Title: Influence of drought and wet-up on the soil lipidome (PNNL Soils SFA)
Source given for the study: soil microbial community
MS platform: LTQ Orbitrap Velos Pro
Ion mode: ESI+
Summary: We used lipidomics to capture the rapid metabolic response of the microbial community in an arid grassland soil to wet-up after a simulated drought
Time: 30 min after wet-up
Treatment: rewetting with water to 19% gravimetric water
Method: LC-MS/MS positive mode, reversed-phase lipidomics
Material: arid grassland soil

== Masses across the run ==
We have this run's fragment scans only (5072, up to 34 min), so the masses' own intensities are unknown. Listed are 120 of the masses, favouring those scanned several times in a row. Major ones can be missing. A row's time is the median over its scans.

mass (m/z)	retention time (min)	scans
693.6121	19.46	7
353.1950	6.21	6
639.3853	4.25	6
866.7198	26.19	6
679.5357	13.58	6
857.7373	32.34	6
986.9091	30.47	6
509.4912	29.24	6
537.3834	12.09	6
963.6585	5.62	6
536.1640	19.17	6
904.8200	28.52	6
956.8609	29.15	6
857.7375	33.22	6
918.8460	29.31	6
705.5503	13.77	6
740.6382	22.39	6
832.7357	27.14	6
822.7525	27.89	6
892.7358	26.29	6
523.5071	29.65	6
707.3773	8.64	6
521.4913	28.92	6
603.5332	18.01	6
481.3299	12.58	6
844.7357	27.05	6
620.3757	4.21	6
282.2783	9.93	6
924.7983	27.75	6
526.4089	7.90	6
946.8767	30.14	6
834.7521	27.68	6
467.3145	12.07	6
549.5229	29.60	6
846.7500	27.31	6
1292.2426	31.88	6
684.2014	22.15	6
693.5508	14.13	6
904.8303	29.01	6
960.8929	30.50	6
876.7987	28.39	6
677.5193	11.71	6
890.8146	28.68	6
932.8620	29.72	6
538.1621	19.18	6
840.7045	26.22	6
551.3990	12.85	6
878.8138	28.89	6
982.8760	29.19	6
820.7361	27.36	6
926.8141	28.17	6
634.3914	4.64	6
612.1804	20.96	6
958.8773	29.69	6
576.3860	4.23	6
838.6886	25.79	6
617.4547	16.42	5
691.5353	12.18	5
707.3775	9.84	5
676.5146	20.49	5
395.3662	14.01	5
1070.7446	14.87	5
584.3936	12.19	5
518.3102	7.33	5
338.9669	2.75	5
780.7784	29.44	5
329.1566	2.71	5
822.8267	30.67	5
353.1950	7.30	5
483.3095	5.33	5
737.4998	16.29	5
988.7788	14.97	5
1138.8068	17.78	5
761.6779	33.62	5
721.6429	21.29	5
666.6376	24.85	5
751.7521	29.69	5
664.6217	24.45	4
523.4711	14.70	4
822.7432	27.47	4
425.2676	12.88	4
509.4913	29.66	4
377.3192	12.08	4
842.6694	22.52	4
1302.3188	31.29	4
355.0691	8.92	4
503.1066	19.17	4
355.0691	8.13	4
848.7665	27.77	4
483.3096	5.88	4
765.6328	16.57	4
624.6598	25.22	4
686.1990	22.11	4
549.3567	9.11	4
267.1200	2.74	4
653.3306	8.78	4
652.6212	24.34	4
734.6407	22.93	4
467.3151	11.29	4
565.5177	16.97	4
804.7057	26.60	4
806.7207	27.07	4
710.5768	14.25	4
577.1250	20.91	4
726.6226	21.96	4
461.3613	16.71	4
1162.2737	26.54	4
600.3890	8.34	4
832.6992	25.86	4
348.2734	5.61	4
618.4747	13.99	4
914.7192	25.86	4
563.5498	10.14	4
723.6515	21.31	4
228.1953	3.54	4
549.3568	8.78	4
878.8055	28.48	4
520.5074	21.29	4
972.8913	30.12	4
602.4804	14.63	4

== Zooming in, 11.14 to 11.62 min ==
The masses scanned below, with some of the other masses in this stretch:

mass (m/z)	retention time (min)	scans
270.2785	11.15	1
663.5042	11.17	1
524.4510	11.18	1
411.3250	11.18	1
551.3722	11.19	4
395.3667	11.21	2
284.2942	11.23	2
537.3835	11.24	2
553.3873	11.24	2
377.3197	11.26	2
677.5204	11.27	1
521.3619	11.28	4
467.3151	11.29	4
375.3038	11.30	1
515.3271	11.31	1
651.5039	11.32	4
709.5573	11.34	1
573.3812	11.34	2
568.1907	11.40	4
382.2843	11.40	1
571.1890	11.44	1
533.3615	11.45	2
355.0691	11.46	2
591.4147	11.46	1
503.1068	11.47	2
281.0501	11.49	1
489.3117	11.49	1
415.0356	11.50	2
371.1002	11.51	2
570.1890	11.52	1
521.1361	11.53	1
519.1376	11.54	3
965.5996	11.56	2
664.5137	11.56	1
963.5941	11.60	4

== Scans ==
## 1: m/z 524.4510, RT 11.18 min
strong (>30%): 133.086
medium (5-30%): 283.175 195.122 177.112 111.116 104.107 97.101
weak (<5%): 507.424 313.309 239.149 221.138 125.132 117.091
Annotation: Likely formula C28H58O7 ([M+NH4]+, ion C28H62NO7+). Class: Organooxygen compounds.
Structure candidates for C28H58O7 [M+NH4]+, most likely first: CCCCCCCCCCCCCCCCOCCOCCOCCOCCOCCOCCO: 0.47 | not listed: 0.53
Peak assignments: m/z 97.101 C7H13+ | m/z 111.116 C8H15+ | m/z 117.091 C6H13O2+ | m/z 195.122 C8H19O5+ | m/z 239.149 C10H23O6+ | m/z 283.175 C12H27O7+

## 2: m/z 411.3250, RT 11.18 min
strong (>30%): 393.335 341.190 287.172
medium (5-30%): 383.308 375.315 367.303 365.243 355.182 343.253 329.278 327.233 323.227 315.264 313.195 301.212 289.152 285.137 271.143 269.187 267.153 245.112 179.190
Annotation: Best ion formula, uncertain: C28H43O2+. A better scan would help confirm this. Much of the strong signal is not assigned to this ion.

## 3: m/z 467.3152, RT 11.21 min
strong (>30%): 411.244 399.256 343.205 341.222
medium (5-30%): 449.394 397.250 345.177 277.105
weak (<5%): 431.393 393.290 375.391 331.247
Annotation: Best ion formula, uncertain: C30H43O4+. A better scan would help confirm this. Much of the strong signal is not assigned to this ion.

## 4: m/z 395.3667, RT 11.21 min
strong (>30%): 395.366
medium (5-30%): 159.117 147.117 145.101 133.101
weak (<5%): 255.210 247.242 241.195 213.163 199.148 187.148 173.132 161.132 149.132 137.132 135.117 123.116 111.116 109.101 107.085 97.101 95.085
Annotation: Best ion formula, uncertain: C29H47+.
Structure candidates, most likely first: Ikshusterol, CCC(CCC(C)C1CCC2C3C(O)C=C4CC(O)CCC4(C)C3CCC12C)C(C)C as [M+H-2H2O]+: 0.19 | Stigmast-4-ene-3,6-diol, CCC(CCC(C)C1CCC2C3CC(O)C4=CC(O)CCC4(C)C3CCC12C)C(C)C as [M+H-2H2O]+: 0.04 | CCC(CCC(C)C1CCC2C3C=CC4=CC=CCC4(C)C3CCC12C)C(C)C as [M+H]+: 0.04 | not listed: 0.73
Peak assignments: m/z 95.085 C7H11+ | m/z 97.101 C7H13+ | m/z 107.085 C8H11+ | m/z 109.101 C8H13+ | m/z 111.116 C8H15+ | m/z 123.116 C9H15+ | m/z 133.101 C10H13+ | m/z 135.117 C10H15+ | m/z 137.132 C10H17+ | m/z 145.101 C11H13+ | m/z 147.117 C11H15+ | m/z 149.132 C11H17+ | m/z 159.117 C12H15+ | m/z 161.132 C12H17+ | m/z 173.132 C13H17+ | m/z 187.148 C14H19+ | m/z 199.148 C15H19+ | m/z 213.163 C16H21+ | m/z 241.195 C18H25+ | m/z 247.242 C18H31+ | m/z 255.210 C19H27+ | m/z 395.366 C29H47+ (precursor)

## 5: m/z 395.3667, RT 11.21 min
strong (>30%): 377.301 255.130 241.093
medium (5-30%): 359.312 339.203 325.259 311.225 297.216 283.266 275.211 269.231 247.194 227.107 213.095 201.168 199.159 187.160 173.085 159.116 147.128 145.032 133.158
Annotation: Best ion formula, uncertain: C29H47+. A better scan would help confirm this. Much of the strong signal is not assigned to this ion.

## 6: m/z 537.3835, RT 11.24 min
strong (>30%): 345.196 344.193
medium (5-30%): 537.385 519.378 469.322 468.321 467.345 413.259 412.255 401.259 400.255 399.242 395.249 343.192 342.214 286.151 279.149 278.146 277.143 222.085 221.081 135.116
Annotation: Best ion formula, uncertain: C35H51O4+. The selected precursor is its M+2 isotope peak.

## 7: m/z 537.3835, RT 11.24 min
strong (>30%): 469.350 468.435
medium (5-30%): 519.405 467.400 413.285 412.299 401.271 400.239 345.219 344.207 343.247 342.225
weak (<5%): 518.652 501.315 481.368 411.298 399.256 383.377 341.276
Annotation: Best ion formula, uncertain: C35H51O4+. The selected precursor is its M+2 isotope peak.

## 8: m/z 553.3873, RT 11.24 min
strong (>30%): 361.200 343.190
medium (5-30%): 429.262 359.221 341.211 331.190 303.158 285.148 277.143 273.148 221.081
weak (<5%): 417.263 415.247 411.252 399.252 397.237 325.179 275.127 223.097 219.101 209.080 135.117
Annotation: Likely formula C35H52O5 ([M+H]+, ion C35H53O5+). Class: Prenol lipids.
Structure candidates for C35H52O5 [M+H]+, most likely first: CC(C)=CCCC(C)=CCC12CC3CC(C(C)(C)O)C(CC=C(C)C)(C1=O)C(=O)C(C(=O)C(C)C)(C2=O)C3(C)C: 0.14 | not listed: 0.86
Peak assignments: m/z 221.081 C12H13O4+ | m/z 273.148 C17H21O3+ | m/z 277.143 C16H21O4+ | m/z 285.148 C18H21O3+ | m/z 303.158 C18H23O4+ | m/z 331.190 C20H27O4+ | m/z 341.211 C22H29O3+ | m/z 343.190 C21H27O4+ | m/z 359.221 C22H31O4+ | m/z 361.200 C21H29O5+ | m/z 399.252 C25H35O4+ | m/z 411.252 C26H35O4+ | m/z 429.262 C26H37O5+

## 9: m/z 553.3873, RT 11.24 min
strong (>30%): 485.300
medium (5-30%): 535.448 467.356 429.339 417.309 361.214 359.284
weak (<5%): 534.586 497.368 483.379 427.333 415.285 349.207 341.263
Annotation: Ion formula C35H53O5+; adduct and structure open. A better scan would help confirm this. Much of the strong signal is not assigned to this ion.

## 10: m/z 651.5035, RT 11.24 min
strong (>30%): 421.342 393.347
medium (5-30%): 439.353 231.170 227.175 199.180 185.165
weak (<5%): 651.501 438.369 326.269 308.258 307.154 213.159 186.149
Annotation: Best ion formula, uncertain: C36H67N4O6+.
Peak assignments: m/z 185.165 C10H21N2O+ | m/z 199.180 C11H23N2O+ | m/z 227.175 C12H23N2O2+ | m/z 231.170 C11H23N2O3+ | m/z 308.258 C19H34NO2+ | m/z 326.269 C19H36NO3+ | m/z 393.347 C24H45N2O2+ | m/z 421.342 C25H45N2O3+ | m/z 439.353 C25H47N2O4+ | m/z 651.501 C36H67N4O6+ (precursor)

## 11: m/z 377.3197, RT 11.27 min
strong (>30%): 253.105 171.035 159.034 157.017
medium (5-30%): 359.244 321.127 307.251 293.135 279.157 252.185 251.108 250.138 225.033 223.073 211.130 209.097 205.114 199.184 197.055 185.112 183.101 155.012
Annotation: Best ion formula, uncertain: C28H41+. A better scan would help confirm this. Much of the strong signal is not assigned to this ion.

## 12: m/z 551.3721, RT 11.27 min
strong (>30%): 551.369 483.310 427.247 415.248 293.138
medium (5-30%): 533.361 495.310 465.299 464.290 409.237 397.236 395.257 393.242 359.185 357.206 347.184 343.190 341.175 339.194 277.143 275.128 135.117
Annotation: Ion formula C35H51O5+; adduct and structure open.
Peak assignments: m/z 135.117 C10H15+ | m/z 275.128 C16H19O4+ | m/z 277.143 C16H21O4+ | m/z 293.138 C16H21O5+ | m/z 339.194 C22H27O3+ | m/z 341.175 C21H25O4+ | m/z 343.190 C21H27O4+ | m/z 347.184 C20H27O5+ | m/z 357.206 C22H29O4+ | m/z 359.185 C21H27O5+ | m/z 393.242 C26H33O3+ | m/z 395.257 C26H35O3+ | m/z 397.236 C25H33O4+ | m/z 409.237 C26H33O4+ | m/z 415.248 C25H35O5+ | m/z 427.247 C26H35O5+ | m/z 465.299 C30H41O4+ (C5H10O lost) | m/z 483.310 C30H43O5+ (C5H8 lost) | m/z 495.310 C31H43O5+ (C4H8 lost) | m/z 533.361 C35H49O4+ (H2O lost) | m/z 551.369 C35H51O5+ (precursor)

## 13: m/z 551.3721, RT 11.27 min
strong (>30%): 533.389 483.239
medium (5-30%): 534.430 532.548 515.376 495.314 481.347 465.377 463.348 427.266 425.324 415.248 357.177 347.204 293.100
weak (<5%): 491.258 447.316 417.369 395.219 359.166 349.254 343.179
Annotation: Ion formula C35H51O5+; adduct and structure open. A better scan would help confirm this. Much of the strong signal is not assigned to this ion.

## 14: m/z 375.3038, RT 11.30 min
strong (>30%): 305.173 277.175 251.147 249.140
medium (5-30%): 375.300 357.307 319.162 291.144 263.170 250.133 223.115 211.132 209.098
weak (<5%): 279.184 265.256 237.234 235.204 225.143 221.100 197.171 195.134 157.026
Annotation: Ion formula C28H39+; adduct and structure open. A better scan would help confirm this. Much of the strong signal is not assigned to this ion.

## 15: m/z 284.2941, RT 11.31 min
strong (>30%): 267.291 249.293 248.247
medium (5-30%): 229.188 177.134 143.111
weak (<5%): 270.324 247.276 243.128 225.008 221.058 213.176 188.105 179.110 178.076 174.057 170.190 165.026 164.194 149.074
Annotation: Ion formula C18H38NO+; adduct and structure open.

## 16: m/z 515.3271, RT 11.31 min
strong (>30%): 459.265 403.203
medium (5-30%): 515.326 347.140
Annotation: Likely formula C31H47O4P ([M+H]+, ion C31H48O4P+).
Peak assignments: m/z 347.140 C19H24O4P+ | m/z 403.203 C23H32O4P+ | m/z 459.265 C27H40O4P+ (C4H8 lost) | m/z 515.326 C31H48O4P+ (precursor)

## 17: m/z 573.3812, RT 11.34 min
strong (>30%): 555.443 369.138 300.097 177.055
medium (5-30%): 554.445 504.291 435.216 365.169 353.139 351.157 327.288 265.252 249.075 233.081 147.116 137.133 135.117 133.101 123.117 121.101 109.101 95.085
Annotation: Small ions: 147.116 C11H15+, 137.133 C10H17+, 135.117 C10H15+, 133.101 C10H13+, 123.117 C9H15+, 121.101 C9H13+, 109.101 C8H13+, 95.085 C7H11+. No confident formula. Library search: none.

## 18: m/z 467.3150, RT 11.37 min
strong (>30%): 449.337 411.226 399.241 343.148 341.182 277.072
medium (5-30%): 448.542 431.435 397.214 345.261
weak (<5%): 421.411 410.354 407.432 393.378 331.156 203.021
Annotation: Best ion formula, uncertain: C30H43O4+. A better scan would help confirm this. Much of the strong signal is not assigned to this ion.

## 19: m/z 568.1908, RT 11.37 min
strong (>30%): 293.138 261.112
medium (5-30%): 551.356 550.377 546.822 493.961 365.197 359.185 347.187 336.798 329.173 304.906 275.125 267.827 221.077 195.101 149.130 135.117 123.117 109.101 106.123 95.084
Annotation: Reads as siloxane background ion. A better scan would help confirm this.

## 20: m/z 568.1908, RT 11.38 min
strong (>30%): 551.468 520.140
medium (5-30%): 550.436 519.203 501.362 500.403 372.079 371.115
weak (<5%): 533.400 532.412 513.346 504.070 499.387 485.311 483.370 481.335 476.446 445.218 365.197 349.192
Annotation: Reads as siloxane background ion. A better scan would help confirm this.

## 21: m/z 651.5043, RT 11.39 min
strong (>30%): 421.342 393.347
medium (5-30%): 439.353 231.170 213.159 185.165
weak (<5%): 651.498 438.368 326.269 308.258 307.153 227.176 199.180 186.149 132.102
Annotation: Best ion formula, uncertain: C36H67N4O6+.
Peak assignments: m/z 185.165 C10H21N2O+ | m/z 199.180 C11H23N2O+ | m/z 213.159 C11H21N2O2+ | m/z 231.170 C11H23N2O3+ | m/z 308.258 C19H34NO2+ | m/z 393.347 C24H45N2O2+ | m/z 421.342 C25H45N2O3+ | m/z 439.353 C25H47N2O4+ | m/z 651.498 C36H67N4O6+ (precursor)

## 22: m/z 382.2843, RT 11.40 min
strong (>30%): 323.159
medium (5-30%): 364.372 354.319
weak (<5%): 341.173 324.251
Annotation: Best ion formula, uncertain: C24H36N3O+. A better scan would help confirm this. Much of the strong signal is not assigned to this ion.

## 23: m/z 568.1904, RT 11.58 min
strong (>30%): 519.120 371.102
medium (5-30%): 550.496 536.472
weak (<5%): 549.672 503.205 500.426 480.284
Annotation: Reads as siloxane background ion. A better scan would help confirm this.

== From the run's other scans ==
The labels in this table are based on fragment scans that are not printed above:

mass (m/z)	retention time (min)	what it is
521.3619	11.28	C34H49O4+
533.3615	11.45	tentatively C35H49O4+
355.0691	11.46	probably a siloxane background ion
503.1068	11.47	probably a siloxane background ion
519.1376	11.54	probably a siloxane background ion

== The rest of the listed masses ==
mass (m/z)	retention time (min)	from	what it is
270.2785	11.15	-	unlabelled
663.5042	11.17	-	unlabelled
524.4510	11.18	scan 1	probably C28H58O7 [M+NH4]+
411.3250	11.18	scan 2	tentatively C28H43O2+ (the spectrum may be mixed)
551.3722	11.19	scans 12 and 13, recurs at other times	C35H51O5+ (perhaps background, or a peak's tail)
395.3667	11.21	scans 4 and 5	tentatively C29H47+
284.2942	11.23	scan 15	C18H38NO+
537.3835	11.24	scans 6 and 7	perhaps an isotope peak of C35H51O4+
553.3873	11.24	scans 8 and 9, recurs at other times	probably C35H52O5 [M+H]+ (perhaps background, or a peak's tail)
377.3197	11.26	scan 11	tentatively C28H41+ (the spectrum may be mixed)
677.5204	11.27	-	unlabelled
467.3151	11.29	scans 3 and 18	tentatively C30H43O4+ (the spectrum may be mixed)
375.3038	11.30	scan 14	probably C28H39+ (the spectrum may be mixed)
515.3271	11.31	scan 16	probably C31H47O4P [M+H]+
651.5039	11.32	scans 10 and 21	tentatively C36H67N4O6+
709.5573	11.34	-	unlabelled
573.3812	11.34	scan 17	unlabelled
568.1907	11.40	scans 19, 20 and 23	probably a siloxane background ion
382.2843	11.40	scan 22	tentatively C24H36N3O+ (the spectrum may be mixed)
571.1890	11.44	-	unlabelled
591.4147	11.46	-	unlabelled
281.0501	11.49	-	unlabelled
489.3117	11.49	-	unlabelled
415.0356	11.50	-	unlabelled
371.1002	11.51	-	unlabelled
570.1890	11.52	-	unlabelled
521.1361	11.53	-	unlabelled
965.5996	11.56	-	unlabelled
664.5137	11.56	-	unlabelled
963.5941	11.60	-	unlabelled